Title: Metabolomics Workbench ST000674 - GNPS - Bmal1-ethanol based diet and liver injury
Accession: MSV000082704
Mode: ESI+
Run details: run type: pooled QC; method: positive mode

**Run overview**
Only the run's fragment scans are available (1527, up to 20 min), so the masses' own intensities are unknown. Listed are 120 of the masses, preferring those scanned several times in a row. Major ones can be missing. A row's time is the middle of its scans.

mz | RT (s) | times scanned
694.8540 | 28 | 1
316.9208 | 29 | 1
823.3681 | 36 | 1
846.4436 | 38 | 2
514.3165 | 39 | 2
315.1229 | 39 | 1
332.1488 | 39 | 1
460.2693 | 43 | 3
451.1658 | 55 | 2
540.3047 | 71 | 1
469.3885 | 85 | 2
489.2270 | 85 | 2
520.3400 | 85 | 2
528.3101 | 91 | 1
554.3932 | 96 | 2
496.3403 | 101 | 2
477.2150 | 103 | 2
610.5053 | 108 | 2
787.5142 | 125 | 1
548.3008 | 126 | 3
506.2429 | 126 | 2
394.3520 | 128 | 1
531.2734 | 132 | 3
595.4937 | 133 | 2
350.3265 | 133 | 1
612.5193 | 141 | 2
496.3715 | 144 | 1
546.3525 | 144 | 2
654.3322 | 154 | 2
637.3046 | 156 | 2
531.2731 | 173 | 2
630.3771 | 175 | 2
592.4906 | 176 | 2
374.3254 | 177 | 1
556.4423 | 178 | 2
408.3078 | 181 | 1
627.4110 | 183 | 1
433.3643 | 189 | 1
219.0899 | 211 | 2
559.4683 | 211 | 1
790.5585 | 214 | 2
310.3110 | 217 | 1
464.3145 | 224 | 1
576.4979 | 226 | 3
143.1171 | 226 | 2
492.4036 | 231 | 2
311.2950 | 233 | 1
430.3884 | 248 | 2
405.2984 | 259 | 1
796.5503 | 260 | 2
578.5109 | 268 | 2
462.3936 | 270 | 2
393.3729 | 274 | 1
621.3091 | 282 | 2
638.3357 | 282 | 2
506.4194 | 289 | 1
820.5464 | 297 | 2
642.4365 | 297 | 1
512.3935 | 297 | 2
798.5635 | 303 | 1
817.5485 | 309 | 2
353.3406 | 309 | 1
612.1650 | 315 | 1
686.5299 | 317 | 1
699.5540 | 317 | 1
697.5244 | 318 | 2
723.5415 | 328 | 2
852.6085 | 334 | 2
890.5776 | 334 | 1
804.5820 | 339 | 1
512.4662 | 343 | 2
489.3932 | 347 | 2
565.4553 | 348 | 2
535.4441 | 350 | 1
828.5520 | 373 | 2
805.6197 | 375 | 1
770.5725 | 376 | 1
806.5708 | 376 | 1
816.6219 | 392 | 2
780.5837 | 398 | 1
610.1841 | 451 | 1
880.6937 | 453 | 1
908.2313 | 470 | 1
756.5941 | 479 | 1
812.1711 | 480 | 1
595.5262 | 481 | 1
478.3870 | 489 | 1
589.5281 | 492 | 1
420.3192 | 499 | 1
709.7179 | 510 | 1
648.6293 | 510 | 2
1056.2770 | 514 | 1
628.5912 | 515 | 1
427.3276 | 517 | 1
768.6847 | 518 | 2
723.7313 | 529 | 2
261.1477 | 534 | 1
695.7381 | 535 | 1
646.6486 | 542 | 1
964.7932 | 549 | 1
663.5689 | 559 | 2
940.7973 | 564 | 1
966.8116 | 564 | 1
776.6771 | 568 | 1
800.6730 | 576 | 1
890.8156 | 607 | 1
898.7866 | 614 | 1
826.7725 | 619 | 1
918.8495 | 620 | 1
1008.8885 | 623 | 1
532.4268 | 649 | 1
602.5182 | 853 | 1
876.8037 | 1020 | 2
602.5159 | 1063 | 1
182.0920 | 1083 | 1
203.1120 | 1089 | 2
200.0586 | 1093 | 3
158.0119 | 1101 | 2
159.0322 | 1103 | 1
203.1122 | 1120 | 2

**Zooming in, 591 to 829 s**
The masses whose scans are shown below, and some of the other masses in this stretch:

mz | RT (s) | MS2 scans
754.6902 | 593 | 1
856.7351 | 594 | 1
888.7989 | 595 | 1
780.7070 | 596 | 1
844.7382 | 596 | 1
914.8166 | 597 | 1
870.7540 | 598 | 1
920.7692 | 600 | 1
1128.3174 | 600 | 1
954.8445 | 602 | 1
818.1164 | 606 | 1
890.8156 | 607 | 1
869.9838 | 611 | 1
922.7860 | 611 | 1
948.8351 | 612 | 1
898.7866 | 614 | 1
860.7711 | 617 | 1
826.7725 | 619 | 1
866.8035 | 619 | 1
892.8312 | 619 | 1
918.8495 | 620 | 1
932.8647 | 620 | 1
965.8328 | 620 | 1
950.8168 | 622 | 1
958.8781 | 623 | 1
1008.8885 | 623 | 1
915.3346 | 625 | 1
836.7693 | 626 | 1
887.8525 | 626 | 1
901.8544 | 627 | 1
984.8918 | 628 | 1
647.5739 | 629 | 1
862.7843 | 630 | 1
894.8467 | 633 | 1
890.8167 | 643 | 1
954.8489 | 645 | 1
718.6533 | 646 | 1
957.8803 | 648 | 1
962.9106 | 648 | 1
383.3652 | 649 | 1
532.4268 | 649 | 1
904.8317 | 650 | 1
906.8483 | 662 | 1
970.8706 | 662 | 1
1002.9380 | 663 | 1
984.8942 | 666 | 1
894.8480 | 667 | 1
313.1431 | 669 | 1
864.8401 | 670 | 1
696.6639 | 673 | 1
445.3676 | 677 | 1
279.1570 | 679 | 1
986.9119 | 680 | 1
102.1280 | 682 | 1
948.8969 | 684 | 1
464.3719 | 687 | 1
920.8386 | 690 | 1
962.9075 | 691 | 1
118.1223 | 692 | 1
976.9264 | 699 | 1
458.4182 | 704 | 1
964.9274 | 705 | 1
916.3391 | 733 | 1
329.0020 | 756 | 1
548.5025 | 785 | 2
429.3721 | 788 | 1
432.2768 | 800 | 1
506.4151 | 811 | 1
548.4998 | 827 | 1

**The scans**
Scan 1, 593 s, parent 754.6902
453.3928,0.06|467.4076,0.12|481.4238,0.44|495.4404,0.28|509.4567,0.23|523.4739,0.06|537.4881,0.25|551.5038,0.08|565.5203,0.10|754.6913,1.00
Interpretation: Level 3: TG 43:0 | C46H88O6 | [M+NH4]+.
Assigned peaks: m/z 453.3928 C28H53O4+; m/z 481.4238 C30H57O4+; m/z 495.4404 C31H59O4+; m/z 509.4567 C32H61O4+; m/z 523.4739 C33H63O4+; m/z 537.4881 C34H65O4+; m/z 551.5038 C35H67O4+; m/z 565.5203 C36H69O4+; m/z 754.6913 C46H92NO6+ precursor

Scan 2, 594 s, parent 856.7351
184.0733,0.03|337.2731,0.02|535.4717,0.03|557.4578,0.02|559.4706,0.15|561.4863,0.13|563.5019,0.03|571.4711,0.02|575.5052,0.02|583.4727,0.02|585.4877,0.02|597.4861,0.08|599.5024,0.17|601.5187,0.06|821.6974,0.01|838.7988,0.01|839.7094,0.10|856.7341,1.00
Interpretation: triacylglycerol; TG 51:5; C54H94O6; [M+NH4]+.
Assigned peaks: m/z 337.2731 C21H37O3+; m/z 535.4717 C34H63O4+; m/z 557.4578 C36H61O4+; m/z 559.4706 C36H63O4+; m/z 561.4863 C36H65O4+; m/z 563.5019 C36H67O4+; m/z 571.4711 C37H63O4+; m/z 575.5052 C37H67O4+; m/z 583.4727 C38H63O4+; m/z 585.4877 C38H65O4+; m/z 597.4861 C39H65O4+; m/z 599.5024 C39H67O4+; m/z 601.5187 C39H69O4+; m/z 839.7094 C54H95O6+ (NH3 lost); m/z 856.7341 C54H98NO6+ precursor

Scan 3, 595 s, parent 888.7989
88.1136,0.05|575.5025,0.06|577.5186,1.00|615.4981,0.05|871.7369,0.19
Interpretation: C56H106NO6+; most likely C56H102O6 as [M+NH4]+. No structure assigned. (p = 0.91).
Assigned peaks: m/z 575.5025 C37H67O4+; m/z 577.5186 C37H69O4+

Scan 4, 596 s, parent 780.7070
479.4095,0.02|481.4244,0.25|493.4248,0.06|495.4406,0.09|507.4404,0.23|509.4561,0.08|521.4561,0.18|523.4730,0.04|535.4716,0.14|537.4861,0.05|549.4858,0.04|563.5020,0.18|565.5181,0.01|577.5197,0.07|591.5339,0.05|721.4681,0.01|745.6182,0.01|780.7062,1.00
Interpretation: [M+NH4]+ of TG 45:1, C48H90O6 (rule-based lipid annotation). Only the total of carbons and double bonds is known.
Assigned peaks: m/z 479.4095 C30H55O4+; m/z 481.4244 C30H57O4+; m/z 493.4248 C31H57O4+; m/z 495.4406 C31H59O4+; m/z 507.4404 C32H59O4+; m/z 509.4561 C32H61O4+; m/z 521.4561 C33H61O4+; m/z 523.4730 C33H63O4+; m/z 535.4716 C34H63O4+; m/z 537.4861 C34H65O4+; m/z 549.4858 C35H65O4+; m/z 563.5020 C36H67O4+; m/z 565.5181 C36H69O4+; m/z 577.5197 C37H69O4+; m/z 591.5339 C38H71O4+; m/z 780.7062 C48H94NO6+ precursor

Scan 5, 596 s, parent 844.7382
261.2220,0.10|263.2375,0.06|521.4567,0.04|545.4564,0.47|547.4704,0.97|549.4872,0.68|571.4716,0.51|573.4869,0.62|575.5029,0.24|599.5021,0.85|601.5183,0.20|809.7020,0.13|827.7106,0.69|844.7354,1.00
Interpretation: Level 3: TG 50:4 | C53H94O6 | [M+NH4]+.
Assigned peaks: m/z 261.2220 C18H29O+; m/z 263.2375 C18H31O+; m/z 521.4567 C33H61O4+; m/z 545.4564 C35H61O4+; m/z 547.4704 C35H63O4+; m/z 549.4872 C35H65O4+; m/z 571.4716 C37H63O4+; m/z 573.4869 C37H65O4+; m/z 575.5029 C37H67O4+; m/z 599.5021 C39H67O4+; m/z 601.5183 C39H69O4+; m/z 809.7020 C53H93O5+ (H2O + NH3 lost); m/z 827.7106 C53H95O6+ (NH3 lost); m/z 844.7354 C53H98NO6+ precursor

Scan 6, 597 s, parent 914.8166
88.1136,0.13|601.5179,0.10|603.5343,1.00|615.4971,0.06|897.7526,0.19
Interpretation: C58H108NO6+; most likely C58H104O6 as [M+NH4]+. No structure assigned. (p = 0.99). Class: Glycerolipids.
Assigned peaks: m/z 601.5179 C39H69O4+; m/z 603.5343 C39H71O4+; m/z 615.4971 C39H67O5+

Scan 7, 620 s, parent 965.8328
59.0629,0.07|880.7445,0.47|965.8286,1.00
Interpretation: Ion formula probably C61H109N2O6+. This ion alone may not settle the call.

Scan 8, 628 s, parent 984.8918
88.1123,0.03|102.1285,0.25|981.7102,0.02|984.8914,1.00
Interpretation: Ion formula probably C63H118NO6+. (p = 0.87) Class: Glycerolipids.

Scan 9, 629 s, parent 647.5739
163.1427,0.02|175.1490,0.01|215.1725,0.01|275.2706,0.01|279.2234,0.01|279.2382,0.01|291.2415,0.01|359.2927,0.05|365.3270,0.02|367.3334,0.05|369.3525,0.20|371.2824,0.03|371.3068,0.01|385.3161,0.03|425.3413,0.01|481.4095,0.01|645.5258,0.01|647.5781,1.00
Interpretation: C45H75O2+; most likely C45H74O2 as [M+H]+. No structure assigned. (p = 0.76). Class: Steroids and steroid derivatives.
Assigned peaks: m/z 175.1490 C13H19+; m/z 369.3525 C27H45+; m/z 425.3413 C29H45O2+; m/z 647.5781 C45H75O2+ precursor

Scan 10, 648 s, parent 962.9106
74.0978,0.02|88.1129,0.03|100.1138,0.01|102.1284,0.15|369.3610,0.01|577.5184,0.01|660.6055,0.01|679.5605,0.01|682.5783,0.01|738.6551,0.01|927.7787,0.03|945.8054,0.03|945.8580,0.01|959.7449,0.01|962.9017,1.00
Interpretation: Fragments with one fitting formula: 102.1284 C6H16N+, 88.1129 C5H14N+.

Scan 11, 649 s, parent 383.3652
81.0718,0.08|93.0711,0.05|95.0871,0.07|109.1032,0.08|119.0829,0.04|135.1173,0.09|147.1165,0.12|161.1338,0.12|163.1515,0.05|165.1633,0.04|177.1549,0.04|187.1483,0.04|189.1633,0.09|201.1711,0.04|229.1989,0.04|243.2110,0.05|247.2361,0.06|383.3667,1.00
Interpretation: Ion formula probably C28H47+.

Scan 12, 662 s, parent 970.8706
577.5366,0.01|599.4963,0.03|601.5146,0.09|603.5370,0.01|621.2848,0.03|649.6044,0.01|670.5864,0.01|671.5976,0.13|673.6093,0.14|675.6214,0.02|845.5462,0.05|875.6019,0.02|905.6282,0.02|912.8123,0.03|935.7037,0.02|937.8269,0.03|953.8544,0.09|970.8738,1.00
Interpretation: Ion formula probably C62H114NO6+. The selected precursor is its M+2 isotope peak.

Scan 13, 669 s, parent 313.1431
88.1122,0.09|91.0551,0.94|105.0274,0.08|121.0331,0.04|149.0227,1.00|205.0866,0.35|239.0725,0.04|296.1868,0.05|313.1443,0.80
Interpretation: [M+H]+ of C19H20O4; probably Benzyl butyl phthalate, CCCCOC(=O)c1ccccc1C(=O)OCc1ccccc1 or a near isomer. (p = 0.81). Class: Benzene and substituted derivatives.
Structure candidates for C19H20O4 [M+H]+, most likely first: Benzyl butyl phthalate, CCCCOC(=O)c1ccccc1C(=O)OCc1ccccc1: 45%; other: 55%
Assigned peaks: m/z 91.0551 C7H7+; m/z 149.0227 C8H5O3+; m/z 205.0866 C12H13O3+; m/z 313.1443 C19H21O4+ precursor

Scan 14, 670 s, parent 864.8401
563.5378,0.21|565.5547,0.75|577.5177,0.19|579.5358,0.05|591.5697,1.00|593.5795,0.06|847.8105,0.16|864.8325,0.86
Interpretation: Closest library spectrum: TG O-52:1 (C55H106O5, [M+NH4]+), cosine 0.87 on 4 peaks; too weak to name it. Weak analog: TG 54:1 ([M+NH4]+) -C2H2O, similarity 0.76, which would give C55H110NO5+.

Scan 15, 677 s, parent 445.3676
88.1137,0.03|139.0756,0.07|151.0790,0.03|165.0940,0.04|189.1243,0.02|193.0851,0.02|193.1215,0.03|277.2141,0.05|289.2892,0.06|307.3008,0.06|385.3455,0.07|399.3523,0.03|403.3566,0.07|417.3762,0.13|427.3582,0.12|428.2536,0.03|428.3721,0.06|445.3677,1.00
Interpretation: Ion formula probably C29H49O3+.

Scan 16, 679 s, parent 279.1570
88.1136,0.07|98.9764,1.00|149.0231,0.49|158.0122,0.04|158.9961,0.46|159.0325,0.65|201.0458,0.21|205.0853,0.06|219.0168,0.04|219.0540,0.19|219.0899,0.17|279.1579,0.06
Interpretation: Reads as calcium adduct ion (CaC10H27N2O4+). (p = 0.73)

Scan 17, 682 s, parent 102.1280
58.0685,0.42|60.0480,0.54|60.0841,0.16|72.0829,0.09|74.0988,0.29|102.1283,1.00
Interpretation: Ion formula probably C6H16N+. Much of the strong signal is not assigned to this ion.

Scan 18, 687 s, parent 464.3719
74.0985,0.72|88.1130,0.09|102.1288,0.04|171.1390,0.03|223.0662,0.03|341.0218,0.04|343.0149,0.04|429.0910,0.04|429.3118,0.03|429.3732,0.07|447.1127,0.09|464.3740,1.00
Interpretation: Fragments with one fitting formula: 102.1288 C6H16N+, 88.1130 C5H14N+.

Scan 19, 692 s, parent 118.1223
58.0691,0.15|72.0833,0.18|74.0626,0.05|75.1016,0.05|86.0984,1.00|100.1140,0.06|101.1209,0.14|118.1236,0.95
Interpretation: Ion formula probably C6H16NO+. This spectrum alone may not be enough to confirm it.

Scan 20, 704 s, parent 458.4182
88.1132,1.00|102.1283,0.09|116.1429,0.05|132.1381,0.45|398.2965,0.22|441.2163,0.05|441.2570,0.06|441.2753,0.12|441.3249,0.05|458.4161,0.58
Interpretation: Fragments with one fitting formula: 132.1381 C7H18NO+, 102.1283 C6H16N+.

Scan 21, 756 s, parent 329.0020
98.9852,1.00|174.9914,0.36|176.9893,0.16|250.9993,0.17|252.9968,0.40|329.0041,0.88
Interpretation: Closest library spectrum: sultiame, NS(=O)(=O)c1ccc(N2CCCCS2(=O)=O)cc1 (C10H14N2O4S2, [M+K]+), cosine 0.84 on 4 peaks; too weak to name it.

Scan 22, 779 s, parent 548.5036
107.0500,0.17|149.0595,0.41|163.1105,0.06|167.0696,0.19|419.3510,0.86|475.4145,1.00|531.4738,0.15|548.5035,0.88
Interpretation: [M+NH4]+ of C35H62O3; probably Irganox 1076, CCCCCCCCCCCCCCCCCCOC(=O)CCc1cc(C(C)(C)C)c(O)c(C(C)(C)C)c1 or a near isomer. (p = 0.87). Class: Fatty Acyls.
Structure candidates for C35H62O3 [M+NH4]+, most likely first: Irganox 1076, CCCCCCCCCCCCCCCCCCOC(=O)CCc1cc(C(C)(C)C)c(O)c(C(C)(C)C)c1: 39%; octadecyl 3-(2,3-ditert-butyl-4-hydroxyphenyl)propanoate, CCCCCCCCCCCCCCCCCCOC(=O)CCc1ccc(O)c(C(C)(C)C)c1C(C)(C)C: 3%; other: 58%
Assigned peaks: m/z 107.0500 C7H7O+; m/z 149.0595 C9H9O2+; m/z 167.0696 C9H11O3+; m/z 419.3510 C27H47O3+; m/z 475.4145 C31H55O3+ (C4H11N lost); m/z 548.5035 C35H66NO3+ precursor

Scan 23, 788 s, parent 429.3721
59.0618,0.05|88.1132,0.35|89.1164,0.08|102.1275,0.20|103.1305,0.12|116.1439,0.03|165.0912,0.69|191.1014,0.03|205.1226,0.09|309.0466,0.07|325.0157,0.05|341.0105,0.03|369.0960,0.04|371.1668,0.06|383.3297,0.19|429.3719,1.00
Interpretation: Mass differences fit C2H6O to 383.3297. Fragments with one fitting formula: 102.1275 C6H16N+.

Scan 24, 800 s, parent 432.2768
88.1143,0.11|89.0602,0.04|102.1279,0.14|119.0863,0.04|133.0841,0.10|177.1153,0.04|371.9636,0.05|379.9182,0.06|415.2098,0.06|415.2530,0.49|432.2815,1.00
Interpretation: Mass differences fit NH3 to 415.2530. Fragments with one fitting formula: 119.0863 C9H11+, 102.1279 C6H16N+, 89.0602 C4H9O2+.

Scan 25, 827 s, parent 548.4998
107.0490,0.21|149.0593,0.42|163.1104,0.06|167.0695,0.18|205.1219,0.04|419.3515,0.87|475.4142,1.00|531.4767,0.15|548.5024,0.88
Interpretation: [M+NH4]+ of C35H62O3; probably Irganox 1076, CCCCCCCCCCCCCCCCCCOC(=O)CCc1cc(C(C)(C)C)c(O)c(C(C)(C)C)c1 or a near isomer. (p = 0.87). Class: Fatty Acyls.
Structure candidates for C35H62O3 [M+NH4]+, most likely first: Irganox 1076, CCCCCCCCCCCCCCCCCCOC(=O)CCc1cc(C(C)(C)C)c(O)c(C(C)(C)C)c1: 39%; octadecyl 3-(2,3-ditert-butyl-4-hydroxyphenyl)propanoate, CCCCCCCCCCCCCCCCCCOC(=O)CCc1ccc(O)c(C(C)(C)C)c1C(C)(C)C: 3%; other: 58%
Assigned peaks: m/z 107.0490 C7H7O+; m/z 149.0593 C9H9O2+; m/z 205.1219 C13H17O2+; m/z 419.3515 C27H47O3+; m/z 475.4142 C31H55O3+ (C4H11N lost); m/z 531.4767 C35H63O3+ (NH3 lost); m/z 548.5024 C35H66NO3+ precursor

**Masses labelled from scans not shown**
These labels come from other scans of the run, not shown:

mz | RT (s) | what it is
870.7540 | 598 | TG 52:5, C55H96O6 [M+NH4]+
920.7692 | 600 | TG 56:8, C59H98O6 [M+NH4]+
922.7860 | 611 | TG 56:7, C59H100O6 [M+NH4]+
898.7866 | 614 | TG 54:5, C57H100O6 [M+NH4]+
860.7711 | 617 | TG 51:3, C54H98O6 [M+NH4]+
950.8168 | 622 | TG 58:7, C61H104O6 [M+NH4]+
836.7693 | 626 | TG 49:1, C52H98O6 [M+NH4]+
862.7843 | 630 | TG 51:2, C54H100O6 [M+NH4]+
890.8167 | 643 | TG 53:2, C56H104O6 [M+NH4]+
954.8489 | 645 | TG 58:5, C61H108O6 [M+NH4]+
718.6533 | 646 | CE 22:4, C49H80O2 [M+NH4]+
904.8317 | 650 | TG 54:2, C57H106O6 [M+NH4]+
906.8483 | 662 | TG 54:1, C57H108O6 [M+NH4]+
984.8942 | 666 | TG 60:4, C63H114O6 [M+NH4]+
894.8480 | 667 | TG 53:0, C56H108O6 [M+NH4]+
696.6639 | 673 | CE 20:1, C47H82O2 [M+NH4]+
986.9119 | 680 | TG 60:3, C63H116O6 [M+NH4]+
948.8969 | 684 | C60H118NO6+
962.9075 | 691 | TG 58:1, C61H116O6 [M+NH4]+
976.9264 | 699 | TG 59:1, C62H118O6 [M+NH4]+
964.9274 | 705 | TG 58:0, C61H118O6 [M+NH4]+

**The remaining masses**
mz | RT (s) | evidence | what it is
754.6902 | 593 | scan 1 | TG 43:0, C46H88O6 [M+NH4]+
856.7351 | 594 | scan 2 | TG 51:5, C54H94O6 [M+NH4]+
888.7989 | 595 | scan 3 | probably C56H102O6 [M+NH4]+
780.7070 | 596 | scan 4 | TG 45:1, C48H90O6 [M+NH4]+
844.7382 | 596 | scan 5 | TG 50:4, C53H94O6 [M+NH4]+
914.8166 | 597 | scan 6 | probably C58H104O6 [M+NH4]+
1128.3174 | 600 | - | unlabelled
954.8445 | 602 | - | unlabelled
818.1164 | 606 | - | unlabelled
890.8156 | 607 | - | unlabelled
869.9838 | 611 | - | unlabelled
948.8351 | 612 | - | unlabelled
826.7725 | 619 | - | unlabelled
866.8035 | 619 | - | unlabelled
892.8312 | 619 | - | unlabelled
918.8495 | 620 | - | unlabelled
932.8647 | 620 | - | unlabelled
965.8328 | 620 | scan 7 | tentatively C61H109N2O6+
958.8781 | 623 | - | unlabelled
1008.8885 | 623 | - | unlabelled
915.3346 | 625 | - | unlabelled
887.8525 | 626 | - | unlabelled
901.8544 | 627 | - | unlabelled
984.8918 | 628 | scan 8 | tentatively C63H118NO6+
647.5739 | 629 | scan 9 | probably C45H74O2 [M+H]+
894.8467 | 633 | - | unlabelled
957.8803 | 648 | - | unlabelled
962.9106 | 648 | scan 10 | unlabelled
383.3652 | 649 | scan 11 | tentatively C28H47+
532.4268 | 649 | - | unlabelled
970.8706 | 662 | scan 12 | perhaps an isotope peak of C62H114NO6+
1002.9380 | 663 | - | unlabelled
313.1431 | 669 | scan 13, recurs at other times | likely Benzyl butyl phthalate or an isomer, C19H20O4 [M+H]+, usually a lab contaminant (perhaps background, or a peak's tail)
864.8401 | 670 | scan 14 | unlabelled
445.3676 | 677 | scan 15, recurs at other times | tentatively C29H49O3+ (perhaps background, or a peak's tail)
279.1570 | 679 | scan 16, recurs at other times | probably a calcium adduct ion (perhaps background, or a peak's tail)
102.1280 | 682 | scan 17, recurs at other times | tentatively C6H16N+ (the spectrum may be mixed) (perhaps background, or a peak's tail)
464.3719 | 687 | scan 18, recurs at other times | unlabelled (perhaps background, or a peak's tail)
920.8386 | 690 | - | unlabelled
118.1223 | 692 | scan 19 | tentatively C6H16NO+
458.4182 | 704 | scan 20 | unlabelled
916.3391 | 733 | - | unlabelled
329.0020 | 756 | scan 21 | unlabelled
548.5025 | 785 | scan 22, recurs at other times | likely Irganox 1076 or an isomer, C35H62O3 [M+NH4]+, usually a lab contaminant (perhaps background, or a peak's tail)
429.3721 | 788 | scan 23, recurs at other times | unlabelled (perhaps background, or a peak's tail)
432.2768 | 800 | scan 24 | unlabelled
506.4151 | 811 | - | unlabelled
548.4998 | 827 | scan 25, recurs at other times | likely Irganox 1076 or an isomer, C35H62O3 [M+NH4]+, usually a lab contaminant (perhaps background, or a peak's tail)